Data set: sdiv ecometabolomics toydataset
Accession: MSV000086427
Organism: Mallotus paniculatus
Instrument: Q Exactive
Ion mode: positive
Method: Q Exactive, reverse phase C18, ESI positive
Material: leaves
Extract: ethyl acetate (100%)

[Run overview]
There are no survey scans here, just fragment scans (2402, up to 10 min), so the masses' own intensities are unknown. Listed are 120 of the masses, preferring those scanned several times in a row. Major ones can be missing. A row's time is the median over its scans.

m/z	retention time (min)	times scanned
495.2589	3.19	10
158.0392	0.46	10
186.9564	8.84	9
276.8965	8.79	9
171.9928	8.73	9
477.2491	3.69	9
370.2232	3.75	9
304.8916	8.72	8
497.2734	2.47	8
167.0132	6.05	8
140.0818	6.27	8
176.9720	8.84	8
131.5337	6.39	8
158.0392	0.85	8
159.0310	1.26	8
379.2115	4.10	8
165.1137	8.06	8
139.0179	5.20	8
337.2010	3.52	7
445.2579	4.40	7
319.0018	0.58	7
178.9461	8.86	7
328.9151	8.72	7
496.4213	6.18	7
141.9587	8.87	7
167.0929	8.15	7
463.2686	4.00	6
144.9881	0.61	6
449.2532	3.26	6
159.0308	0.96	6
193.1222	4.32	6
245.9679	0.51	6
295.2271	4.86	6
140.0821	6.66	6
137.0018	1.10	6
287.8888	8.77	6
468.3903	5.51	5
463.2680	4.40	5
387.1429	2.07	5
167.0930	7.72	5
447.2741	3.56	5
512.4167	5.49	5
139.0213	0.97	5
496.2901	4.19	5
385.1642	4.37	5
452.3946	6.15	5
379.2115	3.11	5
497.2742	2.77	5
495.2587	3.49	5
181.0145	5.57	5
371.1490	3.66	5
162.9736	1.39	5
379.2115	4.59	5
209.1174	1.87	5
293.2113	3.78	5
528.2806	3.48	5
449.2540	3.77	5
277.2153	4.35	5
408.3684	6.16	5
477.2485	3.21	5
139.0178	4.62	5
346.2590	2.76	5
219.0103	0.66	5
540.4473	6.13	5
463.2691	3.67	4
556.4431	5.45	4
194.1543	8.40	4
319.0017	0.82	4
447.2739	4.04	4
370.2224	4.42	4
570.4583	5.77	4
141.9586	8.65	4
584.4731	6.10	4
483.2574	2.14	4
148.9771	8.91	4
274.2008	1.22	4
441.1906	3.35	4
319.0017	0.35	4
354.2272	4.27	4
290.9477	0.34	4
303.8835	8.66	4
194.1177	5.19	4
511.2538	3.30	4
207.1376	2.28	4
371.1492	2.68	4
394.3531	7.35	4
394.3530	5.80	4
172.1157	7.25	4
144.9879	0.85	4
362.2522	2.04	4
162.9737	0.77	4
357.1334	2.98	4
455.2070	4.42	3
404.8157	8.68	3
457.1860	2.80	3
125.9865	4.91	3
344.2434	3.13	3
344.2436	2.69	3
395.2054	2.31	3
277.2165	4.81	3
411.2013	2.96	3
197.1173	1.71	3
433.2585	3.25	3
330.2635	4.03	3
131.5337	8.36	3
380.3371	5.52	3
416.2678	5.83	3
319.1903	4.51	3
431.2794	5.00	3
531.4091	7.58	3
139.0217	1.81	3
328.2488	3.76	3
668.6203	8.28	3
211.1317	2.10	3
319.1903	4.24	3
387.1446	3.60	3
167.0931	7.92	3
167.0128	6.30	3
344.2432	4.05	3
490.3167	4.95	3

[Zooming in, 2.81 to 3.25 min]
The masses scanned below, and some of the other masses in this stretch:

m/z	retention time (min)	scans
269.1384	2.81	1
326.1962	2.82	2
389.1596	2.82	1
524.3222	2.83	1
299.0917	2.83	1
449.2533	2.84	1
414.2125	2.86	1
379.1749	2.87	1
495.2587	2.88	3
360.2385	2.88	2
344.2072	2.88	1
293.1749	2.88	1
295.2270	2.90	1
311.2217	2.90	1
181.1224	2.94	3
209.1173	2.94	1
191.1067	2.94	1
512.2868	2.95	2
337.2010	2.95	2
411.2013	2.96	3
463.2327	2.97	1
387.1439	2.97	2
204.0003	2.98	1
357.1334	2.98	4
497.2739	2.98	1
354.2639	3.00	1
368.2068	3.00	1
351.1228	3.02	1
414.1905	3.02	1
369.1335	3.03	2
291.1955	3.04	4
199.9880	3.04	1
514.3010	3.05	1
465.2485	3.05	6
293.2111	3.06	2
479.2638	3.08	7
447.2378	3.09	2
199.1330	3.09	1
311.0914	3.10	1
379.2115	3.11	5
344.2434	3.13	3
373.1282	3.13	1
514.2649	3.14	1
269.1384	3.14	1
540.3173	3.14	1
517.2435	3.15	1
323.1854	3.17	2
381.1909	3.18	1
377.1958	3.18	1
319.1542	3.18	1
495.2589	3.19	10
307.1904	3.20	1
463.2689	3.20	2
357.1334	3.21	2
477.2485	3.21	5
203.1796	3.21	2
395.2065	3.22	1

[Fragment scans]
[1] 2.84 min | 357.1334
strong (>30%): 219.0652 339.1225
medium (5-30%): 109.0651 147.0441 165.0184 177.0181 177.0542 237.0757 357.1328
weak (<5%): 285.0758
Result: Ion formula C20H21O6+; adduct and structure open.
Fragment ions: 357.1328 = C20H21O6+ (precursor) | 339.1225 = C20H19O5+ (H2O lost) | 285.0758 = C16H13O5+ (C4H8O lost) | 237.0757 = C12H13O5+ | 219.0652 = C12H11O4+ | 177.0542 = C10H9O3+ | 177.0181 = C9H5O4+ | 165.0184 = C8H5O4+ | 147.0441 = C9H7O2+ | 109.0651 = C7H9O+

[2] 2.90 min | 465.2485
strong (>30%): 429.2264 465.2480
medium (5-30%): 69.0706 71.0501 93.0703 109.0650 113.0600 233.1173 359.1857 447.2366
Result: Ion formula probably C25H37O8+.
Fragment ions: 465.2480 = C25H37O8+ (precursor) | 447.2366 = C25H35O7+ (H2O lost) | 429.2264 = C25H33O6+ (2 H2O lost) | 359.1857 = C21H27O5+ | 233.1173 = C14H17O3+ | 113.0600 = C6H9O2+ | 109.0650 = C7H9O+ | 93.0703 = C7H9+ | 71.0501 = C4H7O+ | 69.0706 = C5H9+

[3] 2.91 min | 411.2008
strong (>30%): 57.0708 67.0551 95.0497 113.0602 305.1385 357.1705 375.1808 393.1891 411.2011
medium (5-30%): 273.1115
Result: Ion C21H31O8+, likely [M+H]+ of C21H30O8; structure open.
Fragment ions: 411.2011 = C21H31O8+ (precursor) | 375.1808 = C21H27O6+ (2 H2O lost) | 357.1705 = C21H25O5+ (3 H2O lost) | 305.1385 = C17H21O5+ | 113.0602 = C6H9O2+ | 95.0497 = C6H7O+ | 67.0551 = C5H7+ | 57.0708 = C4H9+

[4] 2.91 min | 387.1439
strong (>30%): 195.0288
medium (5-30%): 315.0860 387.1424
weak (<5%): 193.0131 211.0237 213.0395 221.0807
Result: Ion C21H23O7+, likely [M+H]+ of C21H22O7; structure open.
Fragment ions: 387.1424 = C21H23O7+ (precursor) | 315.0860 = C17H15O6+ (C4H8O lost) | 195.0288 = C9H7O5+

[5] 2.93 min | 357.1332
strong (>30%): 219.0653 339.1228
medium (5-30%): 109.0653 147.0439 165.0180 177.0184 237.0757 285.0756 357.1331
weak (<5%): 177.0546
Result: Ion formula C20H21O6+; adduct and structure open.
Fragment ions: 357.1331 = C20H21O6+ (precursor) | 339.1228 = C20H19O5+ (H2O lost) | 285.0756 = C16H13O5+ (C4H8O lost) | 237.0757 = C12H13O5+ | 219.0653 = C12H11O4+ | 177.0546 = C10H9O3+ | 177.0184 = C9H5O4+ | 165.0180 = C8H5O4+ | 147.0439 = C9H7O2+ | 109.0653 = C7H9O+

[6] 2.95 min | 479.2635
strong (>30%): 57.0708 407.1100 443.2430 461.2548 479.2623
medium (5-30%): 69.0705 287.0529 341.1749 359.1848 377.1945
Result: Ion formula C26H39O8+; adduct and structure open.
Fragment ions: 479.2623 = C26H39O8+ (precursor) | 461.2548 = C26H37O7+ (H2O lost) | 443.2430 = C26H35O6+ (2 H2O lost) | 359.1848 = C21H27O5+ | 69.0705 = C5H9+ | 57.0708 = C4H9+

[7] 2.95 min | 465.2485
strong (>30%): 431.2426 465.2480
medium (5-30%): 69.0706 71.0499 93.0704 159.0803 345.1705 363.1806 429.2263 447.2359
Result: Ion formula probably C25H37O8+.
Fragment ions: 465.2480 = C25H37O8+ (precursor) | 429.2263 = C25H33O6+ (2 H2O lost) | 363.1806 = C20H27O6+ | 345.1705 = C20H25O5+ | 159.0803 = C11H11O+ | 93.0704 = C7H9+ | 71.0499 = C4H7O+ | 69.0706 = C5H9+

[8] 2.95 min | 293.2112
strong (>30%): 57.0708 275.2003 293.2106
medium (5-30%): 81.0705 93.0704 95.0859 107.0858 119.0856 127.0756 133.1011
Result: Ion formula C18H29O3+; adduct and structure open.
Fragment ions: 293.2106 = C18H29O3+ (precursor) | 275.2003 = C18H27O2+ (H2O lost) | 133.1011 = C10H13+ | 127.0756 = C7H11O2+ | 119.0856 = C9H11+ | 107.0858 = C8H11+ | 95.0859 = C7H11+ | 93.0704 = C7H9+ | 81.0705 = C6H9+ | 57.0708 = C4H9+

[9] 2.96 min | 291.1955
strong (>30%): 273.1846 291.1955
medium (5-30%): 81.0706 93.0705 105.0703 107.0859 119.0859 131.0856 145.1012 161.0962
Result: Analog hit: FA 18:2;O3 | [M+H-2H2O]+ | delta -2.0157 | -H2. Ion formula C18H27O3+. Treat the relationship as a lead only.
Fragment ions: 291.1955 = C18H27O3+ (precursor) | 273.1846 = C18H25O2+ (H2O lost) | 161.0962 = C11H13O+ | 145.1012 = C11H13+ | 131.0856 = C10H11+ | 119.0859 = C9H11+ | 107.0859 = C8H11+ | 105.0703 = C8H9+ | 93.0705 = C7H9+ | 81.0706 = C6H9+

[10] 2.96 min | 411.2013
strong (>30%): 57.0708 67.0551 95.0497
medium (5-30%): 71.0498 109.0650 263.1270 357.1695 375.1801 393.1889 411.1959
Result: Ion C21H31O8+, likely [M+H]+ of C21H30O8; structure open.
Fragment ions: 375.1801 = C21H27O6+ (2 H2O lost) | 357.1695 = C21H25O5+ (3 H2O lost) | 263.1270 = C15H19O4+ | 109.0650 = C7H9O+ | 95.0497 = C6H7O+ | 71.0498 = C4H7O+ | 67.0551 = C5H7+ | 57.0708 = C4H9+

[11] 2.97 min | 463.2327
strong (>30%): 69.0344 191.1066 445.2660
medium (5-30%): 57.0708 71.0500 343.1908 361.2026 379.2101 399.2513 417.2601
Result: Ion formula probably C25H35O8+.
Fragment ions: 361.2026 = C21H29O5+ | 343.1908 = C21H27O4+ | 191.1066 = C12H15O2+ | 71.0500 = C4H7O+ | 69.0344 = C4H5O+ | 57.0708 = C4H9+

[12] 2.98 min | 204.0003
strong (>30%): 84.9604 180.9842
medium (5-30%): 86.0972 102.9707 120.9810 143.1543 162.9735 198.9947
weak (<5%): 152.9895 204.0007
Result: Reads as inorganic or metal-containing ion.

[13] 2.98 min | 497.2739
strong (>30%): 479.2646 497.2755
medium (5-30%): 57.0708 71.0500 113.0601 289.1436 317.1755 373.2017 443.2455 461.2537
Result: Ion formula probably C26H41O9+.
Fragment ions: 497.2755 = C26H41O9+ (precursor) | 479.2646 = C26H39O8+ (H2O lost) | 461.2537 = C26H37O7+ (2 H2O lost) | 443.2455 = C26H35O6+ (3 H2O lost) | 317.1755 = C19H25O4+ | 289.1436 = C17H21O4+ | 113.0601 = C6H9O2+ | 71.0500 = C4H7O+ | 57.0708 = C4H9+

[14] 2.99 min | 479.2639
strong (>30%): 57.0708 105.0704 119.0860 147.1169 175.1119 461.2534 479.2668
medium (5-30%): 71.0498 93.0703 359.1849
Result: Ion formula C26H39O8+; adduct and structure open.
Fragment ions: 479.2668 = C26H39O8+ (precursor) | 461.2534 = C26H37O7+ (H2O lost) | 359.1849 = C21H27O5+ | 175.1119 = C12H15O+ | 147.1169 = C11H15+ | 119.0860 = C9H11+ | 105.0704 = C8H9+ | 93.0703 = C7H9+ | 71.0498 = C4H7O+ | 57.0708 = C4H9+

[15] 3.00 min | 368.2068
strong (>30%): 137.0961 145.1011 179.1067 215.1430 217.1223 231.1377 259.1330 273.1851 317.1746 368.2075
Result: Ion formula probably C19H30NO6+.
Fragment ions: 368.2075 = C19H30NO6+ (precursor) | 273.1851 = C18H25O2+ (CH5NO4 lost) | 259.1330 = C16H19O3+ | 231.1377 = C15H19O2+ | 217.1223 = C14H17O2+ | 215.1430 = C15H19O+ | 179.1067 = C11H15O2+ | 145.1011 = C11H13+ | 137.0961 = C9H13O+
Ranked candidates for C19H26O6 [M+NH4]+: calonectrin, CC(=O)OCC12CCC(C)=CC1OC1C(OC(C)=O)CC2(C)C12CO2, p=0.14 | something else, p=0.86

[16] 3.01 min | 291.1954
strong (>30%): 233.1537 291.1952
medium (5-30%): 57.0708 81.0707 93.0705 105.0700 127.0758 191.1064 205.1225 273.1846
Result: Ion formula C18H27O3+; adduct and structure open.
Fragment ions: 291.1952 = C18H27O3+ (precursor) | 273.1846 = C18H25O2+ (H2O lost) | 233.1537 = C15H21O2+ (C3H6O lost) | 205.1225 = C13H17O2+ (C5H10O lost) | 191.1064 = C12H15O2+ | 127.0758 = C7H11O2+ | 105.0700 = C8H9+ | 93.0705 = C7H9+ | 81.0707 = C6H9+ | 57.0708 = C4H9+

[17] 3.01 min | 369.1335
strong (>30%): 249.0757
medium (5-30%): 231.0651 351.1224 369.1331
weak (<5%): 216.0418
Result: Comes out with scan 4, and the two masses fit one molecule, C21H22O7, as [M+H]+ there and [M+H-H2O]+ here. That would make the ion C21H21O6+.
Fragment ions: 369.1331 = C21H21O6+ (precursor) | 351.1224 = C21H19O5+ (H2O lost) | 249.0757 = C13H13O5+ | 231.0651 = C13H11O4+

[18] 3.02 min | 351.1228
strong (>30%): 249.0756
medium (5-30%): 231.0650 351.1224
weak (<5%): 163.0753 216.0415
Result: Ion formula probably C21H19O5+.
Fragment ions: 351.1224 = C21H19O5+ (precursor) | 249.0756 = C13H13O5+ | 231.0650 = C13H11O4+

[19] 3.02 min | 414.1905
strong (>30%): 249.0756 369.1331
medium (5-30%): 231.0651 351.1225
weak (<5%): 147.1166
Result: Formula candidates: C23H28NO6+ 0.74. Top candidate: [M+H]+ of C23H27NO6. If C23H28NO6+: assigned product ions: 369.1331 C21H21O6+, 351.1225 C21H19O5+, 249.0756 C13H13O5+, 231.0651 C13H11O4+. Losses from the precursor: C2H7N to 369.1331.

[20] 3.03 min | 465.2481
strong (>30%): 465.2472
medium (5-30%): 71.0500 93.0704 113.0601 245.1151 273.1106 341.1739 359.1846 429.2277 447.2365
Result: Ion formula probably C25H37O8+.
Fragment ions: 465.2472 = C25H37O8+ (precursor) | 447.2365 = C25H35O7+ (H2O lost) | 429.2277 = C25H33O6+ (2 H2O lost) | 359.1846 = C21H27O5+ | 113.0601 = C6H9O2+ | 93.0704 = C7H9+ | 71.0500 = C4H7O+

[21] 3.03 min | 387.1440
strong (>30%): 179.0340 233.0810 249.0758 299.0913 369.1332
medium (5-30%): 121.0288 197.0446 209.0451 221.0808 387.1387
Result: Ion formula C21H23O7+; adduct and structure open.
Fragment ions: 369.1332 = C21H21O6+ (H2O lost) | 299.0913 = C17H15O5+ (C4H8O2 lost) | 249.0758 = C13H13O5+ | 233.0810 = C13H13O4+ | 221.0808 = C12H13O4+ | 209.0451 = C10H9O5+ | 197.0446 = C9H9O5+ | 179.0340 = C9H7O4+ | 121.0288 = C7H5O2+

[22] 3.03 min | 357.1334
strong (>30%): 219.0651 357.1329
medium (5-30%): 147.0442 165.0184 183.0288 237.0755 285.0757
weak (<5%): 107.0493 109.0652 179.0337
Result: Ion C20H21O6+, likely [M+H]+ of C20H20O6; structure open.
Fragment ions: 357.1329 = C20H21O6+ (precursor) | 285.0757 = C16H13O5+ (C4H8O lost) | 237.0755 = C12H13O5+ | 219.0651 = C12H11O4+ | 183.0288 = C8H7O5+ | 179.0337 = C9H7O4+ | 165.0184 = C8H5O4+ | 147.0442 = C9H7O2+ | 109.0652 = C7H9O+ | 107.0493 = C7H7O+

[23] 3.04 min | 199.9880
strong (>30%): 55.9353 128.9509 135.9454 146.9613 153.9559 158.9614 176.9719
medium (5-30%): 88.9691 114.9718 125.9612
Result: Reads as inorganic or metal-containing ion.

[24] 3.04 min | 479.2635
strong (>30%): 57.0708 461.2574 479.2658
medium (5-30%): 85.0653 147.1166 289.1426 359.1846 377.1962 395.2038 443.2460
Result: Ion formula C26H39O8+; adduct and structure open.
Fragment ions: 479.2658 = C26H39O8+ (precursor) | 461.2574 = C26H37O7+ (H2O lost) | 443.2460 = C26H35O6+ (2 H2O lost) | 377.1962 = C21H29O6+ | 359.1846 = C21H27O5+ | 289.1426 = C17H21O4+ | 147.1166 = C11H15+ | 85.0653 = C5H9O+ | 57.0708 = C4H9+

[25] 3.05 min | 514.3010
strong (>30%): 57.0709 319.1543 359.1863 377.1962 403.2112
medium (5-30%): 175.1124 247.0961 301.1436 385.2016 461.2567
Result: Ion C26H44NO9+, likely [M+NH4]+ of C26H40O9; structure open.
Fragment ions: 461.2567 = C26H37O7+ (2 H2O + NH3 lost) | 403.2112 = C23H31O6+ | 385.2016 = C23H29O5+ | 247.0961 = C14H15O4+ | 175.1124 = C12H15O+ | 57.0709 = C4H9+

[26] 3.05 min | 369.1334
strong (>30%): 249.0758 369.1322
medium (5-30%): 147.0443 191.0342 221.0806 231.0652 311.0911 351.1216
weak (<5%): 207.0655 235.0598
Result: Comes out with scan 4, and together they fit one molecule, C21H22O7, as [M+H]+ there and [M+H-H2O]+ here. That would make the ion C21H21O6+.
Fragment ions: 369.1322 = C21H21O6+ (precursor) | 351.1216 = C21H19O5+ (H2O lost) | 311.0911 = C18H15O5+ (C3H6O lost) | 249.0758 = C13H13O5+ | 231.0652 = C13H11O4+ | 221.0806 = C12H13O4+ | 207.0655 = C11H11O4+ | 191.0342 = C10H7O4+ | 147.0443 = C9H7O2+

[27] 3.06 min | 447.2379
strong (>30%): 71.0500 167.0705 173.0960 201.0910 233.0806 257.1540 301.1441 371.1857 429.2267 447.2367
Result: Ion formula probably C25H35O7+.
Fragment ions: 447.2367 = C25H35O7+ (precursor) | 429.2267 = C25H33O6+ (H2O lost) | 371.1857 = C22H27O5+ (C3H8O2 lost) | 301.1441 = C18H21O4+ | 257.1540 = C17H21O2+ | 233.0806 = C13H13O4+ | 201.0910 = C13H13O2+ | 173.0960 = C12H13O+ | 167.0705 = C9H11O3+ | 71.0500 = C4H7O+

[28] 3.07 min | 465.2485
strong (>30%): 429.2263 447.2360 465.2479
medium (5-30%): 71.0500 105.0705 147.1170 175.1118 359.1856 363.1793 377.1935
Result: Ion formula probably C25H37O8+.
Fragment ions: 465.2479 = C25H37O8+ (precursor) | 429.2263 = C25H33O6+ (2 H2O lost) | 363.1793 = C20H27O6+ | 359.1856 = C21H27O5+ | 175.1118 = C12H15O+ | 147.1170 = C11H15+ | 105.0705 = C8H9+ | 71.0500 = C4H7O+

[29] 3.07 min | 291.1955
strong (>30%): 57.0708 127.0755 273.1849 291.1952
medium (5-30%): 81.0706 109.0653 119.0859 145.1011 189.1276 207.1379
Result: Ion formula C18H27O3+; adduct and structure open.
Fragment ions: 291.1952 = C18H27O3+ (precursor) | 273.1849 = C18H25O2+ (H2O lost) | 207.1379 = C13H19O2+ (C5H8O lost) | 189.1276 = C13H17O+ | 145.1011 = C11H13+ | 127.0755 = C7H11O2+ | 119.0859 = C9H11+ | 109.0653 = C7H9O+ | 81.0706 = C6H9+ | 57.0708 = C4H9+

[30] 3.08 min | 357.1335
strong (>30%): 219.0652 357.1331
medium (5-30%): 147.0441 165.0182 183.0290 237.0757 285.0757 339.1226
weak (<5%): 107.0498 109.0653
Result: Ion formula C20H21O6+; adduct and structure open.
Fragment ions: 357.1331 = C20H21O6+ (precursor) | 339.1226 = C20H19O5+ (H2O lost) | 285.0757 = C16H13O5+ (C4H8O lost) | 237.0757 = C12H13O5+ | 219.0652 = C12H11O4+ | 183.0290 = C8H7O5+ | 165.0182 = C8H5O4+ | 147.0441 = C9H7O2+ | 109.0653 = C7H9O+ | 107.0498 = C7H7O+

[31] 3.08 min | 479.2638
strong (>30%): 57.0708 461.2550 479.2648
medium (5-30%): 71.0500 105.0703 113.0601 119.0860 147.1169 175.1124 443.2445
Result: Ion formula C26H39O8+; adduct and structure open.
Fragment ions: 479.2648 = C26H39O8+ (precursor) | 461.2550 = C26H37O7+ (H2O lost) | 443.2445 = C26H35O6+ (2 H2O lost) | 175.1124 = C12H15O+ | 147.1169 = C11H15+ | 119.0860 = C9H11+ | 113.0601 = C6H9O2+ | 105.0703 = C8H9+ | 71.0500 = C4H7O+ | 57.0708 = C4H9+

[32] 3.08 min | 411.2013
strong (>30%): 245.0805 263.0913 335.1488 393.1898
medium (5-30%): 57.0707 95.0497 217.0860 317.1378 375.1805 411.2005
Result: Ion formula probably C21H31O8+.
Fragment ions: 411.2005 = C21H31O8+ (precursor) | 393.1898 = C21H29O7+ (H2O lost) | 375.1805 = C21H27O6+ (2 H2O lost) | 335.1488 = C18H23O6+ (C3H8O2 lost) | 317.1378 = C18H21O5+ | 263.0913 = C14H15O5+ | 217.0860 = C13H13O3+ | 95.0497 = C6H7O+ | 57.0707 = C4H9+

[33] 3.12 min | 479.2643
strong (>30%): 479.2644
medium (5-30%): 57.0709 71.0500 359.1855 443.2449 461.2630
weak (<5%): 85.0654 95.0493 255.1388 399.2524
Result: Ion formula C26H39O8+; adduct and structure open. This scan alone may not settle the call.
Fragment ions: 479.2644 = C26H39O8+ (precursor) | 443.2449 = C26H35O6+ (2 H2O lost) | 399.2524 = C25H35O4+ (CH4O4 lost) | 359.1855 = C21H27O5+ | 255.1388 = C17H19O2+ | 95.0493 = C6H7O+ | 85.0654 = C5H9O+ | 71.0500 = C4H7O+ | 57.0709 = C4H9+

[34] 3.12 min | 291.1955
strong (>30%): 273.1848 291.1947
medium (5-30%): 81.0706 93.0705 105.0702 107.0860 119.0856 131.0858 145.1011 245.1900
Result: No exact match. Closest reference: Prostaglandin A1, CCCCCC(O)C=CC1C=CC(=O)C1CCCCCCC(=O)O ([M+H-H2O]+ 319.2268), shifted by -28.0313 (-C2H4). Ion formula C18H27O3+. The scaffold is a hypothesis.
Fragment ions: 291.1947 = C18H27O3+ (precursor) | 273.1848 = C18H25O2+ (H2O lost) | 245.1900 = C17H25O+ (CH2O2 lost) | 145.1011 = C11H13+ | 131.0858 = C10H11+ | 119.0856 = C9H11+ | 107.0860 = C8H11+ | 105.0702 = C8H9+ | 93.0705 = C7H9+ | 81.0706 = C6H9+

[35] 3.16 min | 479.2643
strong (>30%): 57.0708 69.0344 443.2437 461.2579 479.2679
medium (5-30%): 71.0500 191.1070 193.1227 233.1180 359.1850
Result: Ion formula C26H39O8+; adduct and structure open.
Fragment ions: 479.2679 = C26H39O8+ (precursor) | 443.2437 = C26H35O6+ (2 H2O lost) | 359.1850 = C21H27O5+ | 233.1180 = C14H17O3+ | 193.1227 = C12H17O2+ | 191.1070 = C12H15O2+ | 71.0500 = C4H7O+ | 69.0344 = C4H5O+ | 57.0708 = C4H9+

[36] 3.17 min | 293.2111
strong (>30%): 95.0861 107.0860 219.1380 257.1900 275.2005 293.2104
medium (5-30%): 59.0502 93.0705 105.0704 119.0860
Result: Ion formula C18H29O3+; adduct and structure open.
Fragment ions: 293.2104 = C18H29O3+ (precursor) | 275.2005 = C18H27O2+ (H2O lost) | 257.1900 = C18H25O+ (2 H2O lost) | 219.1380 = C14H19O2+ (C4H10O lost) | 119.0860 = C9H11+ | 107.0860 = C8H11+ | 105.0704 = C8H9+ | 95.0861 = C7H11+ | 93.0705 = C7H9+ | 59.0502 = C3H7O+

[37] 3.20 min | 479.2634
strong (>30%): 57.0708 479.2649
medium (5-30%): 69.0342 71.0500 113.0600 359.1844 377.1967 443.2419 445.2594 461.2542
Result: Ion formula C26H39O8+; adduct and structure open.
Fragment ions: 479.2649 = C26H39O8+ (precursor) | 461.2542 = C26H37O7+ (H2O lost) | 443.2419 = C26H35O6+ (2 H2O lost) | 377.1967 = C21H29O6+ | 359.1844 = C21H27O5+ | 113.0600 = C6H9O2+ | 71.0500 = C4H7O+ | 69.0342 = C4H5O+ | 57.0708 = C4H9+

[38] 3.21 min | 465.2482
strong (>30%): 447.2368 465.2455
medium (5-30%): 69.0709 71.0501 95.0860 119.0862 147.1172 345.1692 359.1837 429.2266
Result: Ion formula C25H37O8+; adduct and structure open.
Fragment ions: 465.2455 = C25H37O8+ (precursor) | 447.2368 = C25H35O7+ (H2O lost) | 429.2266 = C25H33O6+ (2 H2O lost) | 345.1692 = C20H25O5+ | 147.1172 = C11H15+ | 119.0862 = C9H11+ | 95.0860 = C7H11+ | 71.0501 = C4H7O+ | 69.0709 = C5H9+

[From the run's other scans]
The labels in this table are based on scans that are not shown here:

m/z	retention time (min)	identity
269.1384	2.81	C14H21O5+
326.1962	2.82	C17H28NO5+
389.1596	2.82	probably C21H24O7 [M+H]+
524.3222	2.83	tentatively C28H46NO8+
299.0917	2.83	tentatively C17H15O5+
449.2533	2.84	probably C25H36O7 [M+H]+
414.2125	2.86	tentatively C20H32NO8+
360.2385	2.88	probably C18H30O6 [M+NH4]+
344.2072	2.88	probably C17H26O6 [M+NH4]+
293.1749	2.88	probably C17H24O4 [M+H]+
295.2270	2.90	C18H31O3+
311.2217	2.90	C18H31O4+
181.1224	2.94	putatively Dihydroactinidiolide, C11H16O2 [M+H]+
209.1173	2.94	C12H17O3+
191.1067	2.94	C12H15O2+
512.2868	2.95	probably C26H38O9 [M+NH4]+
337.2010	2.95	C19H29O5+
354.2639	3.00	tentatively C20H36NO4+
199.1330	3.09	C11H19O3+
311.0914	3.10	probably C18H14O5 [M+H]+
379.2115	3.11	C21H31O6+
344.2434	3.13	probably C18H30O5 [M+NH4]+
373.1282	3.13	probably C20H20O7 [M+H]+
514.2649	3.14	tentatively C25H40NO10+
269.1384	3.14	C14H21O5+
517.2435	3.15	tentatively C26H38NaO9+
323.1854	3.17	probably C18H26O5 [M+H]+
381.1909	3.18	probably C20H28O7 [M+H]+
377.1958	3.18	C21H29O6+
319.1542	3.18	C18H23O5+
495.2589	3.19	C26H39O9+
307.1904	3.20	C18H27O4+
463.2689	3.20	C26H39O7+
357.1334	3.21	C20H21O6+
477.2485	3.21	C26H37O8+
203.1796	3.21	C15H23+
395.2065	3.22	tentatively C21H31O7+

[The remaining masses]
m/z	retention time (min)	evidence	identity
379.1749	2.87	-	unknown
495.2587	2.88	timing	probably [M+H]+ of the molecule that gives 512.2868 (C26H38O9)
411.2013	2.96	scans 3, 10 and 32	probably C21H30O8 [M+H]+
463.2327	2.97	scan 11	tentatively C25H35O8+
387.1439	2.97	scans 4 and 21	probably C21H22O7 [M+H]+
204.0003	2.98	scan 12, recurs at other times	probably an inorganic or metal-containing ion (perhaps background, or a peak's tail)
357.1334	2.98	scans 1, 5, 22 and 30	probably C20H20O6 [M+H]+
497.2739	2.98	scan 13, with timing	probably [M+H]+ of the molecule that gives 514.3010 (C26H40O9)
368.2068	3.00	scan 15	tentatively C19H30NO6+
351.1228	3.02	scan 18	tentatively C21H19O5+
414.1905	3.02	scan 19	unknown
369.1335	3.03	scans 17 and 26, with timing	probably [M+H-H2O]+ of the molecule that gives 387.1439 (C21H22O7)
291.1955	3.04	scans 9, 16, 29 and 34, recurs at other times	C18H27O3+ (perhaps background, or a peak's tail)
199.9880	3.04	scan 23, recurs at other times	probably an inorganic or metal-containing ion (perhaps background, or a peak's tail)
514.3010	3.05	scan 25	probably C26H40O9 [M+NH4]+
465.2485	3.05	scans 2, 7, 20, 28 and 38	tentatively C25H37O8+
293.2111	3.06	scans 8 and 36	C18H29O3+
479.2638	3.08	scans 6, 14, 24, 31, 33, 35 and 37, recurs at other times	C26H39O8+ (perhaps background, or a peak's tail)
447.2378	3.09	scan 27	tentatively C25H35O7+
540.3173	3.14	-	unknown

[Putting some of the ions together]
- At 2.95 min, 2 masses probably come from one molecule, C26H38O9: 512.2868 [M+NH4]+ and 495.2587 [M+H]+.
- At 2.97 min, 2 masses probably come from one molecule, C21H22O7: 387.1439 [M+H]+ and 369.1335 [M+H-H2O]+.
- At 3.05 min, 2 masses probably come from one molecule, C26H40O9: 514.3010 [M+NH4]+ and 497.2739 [M+H]+.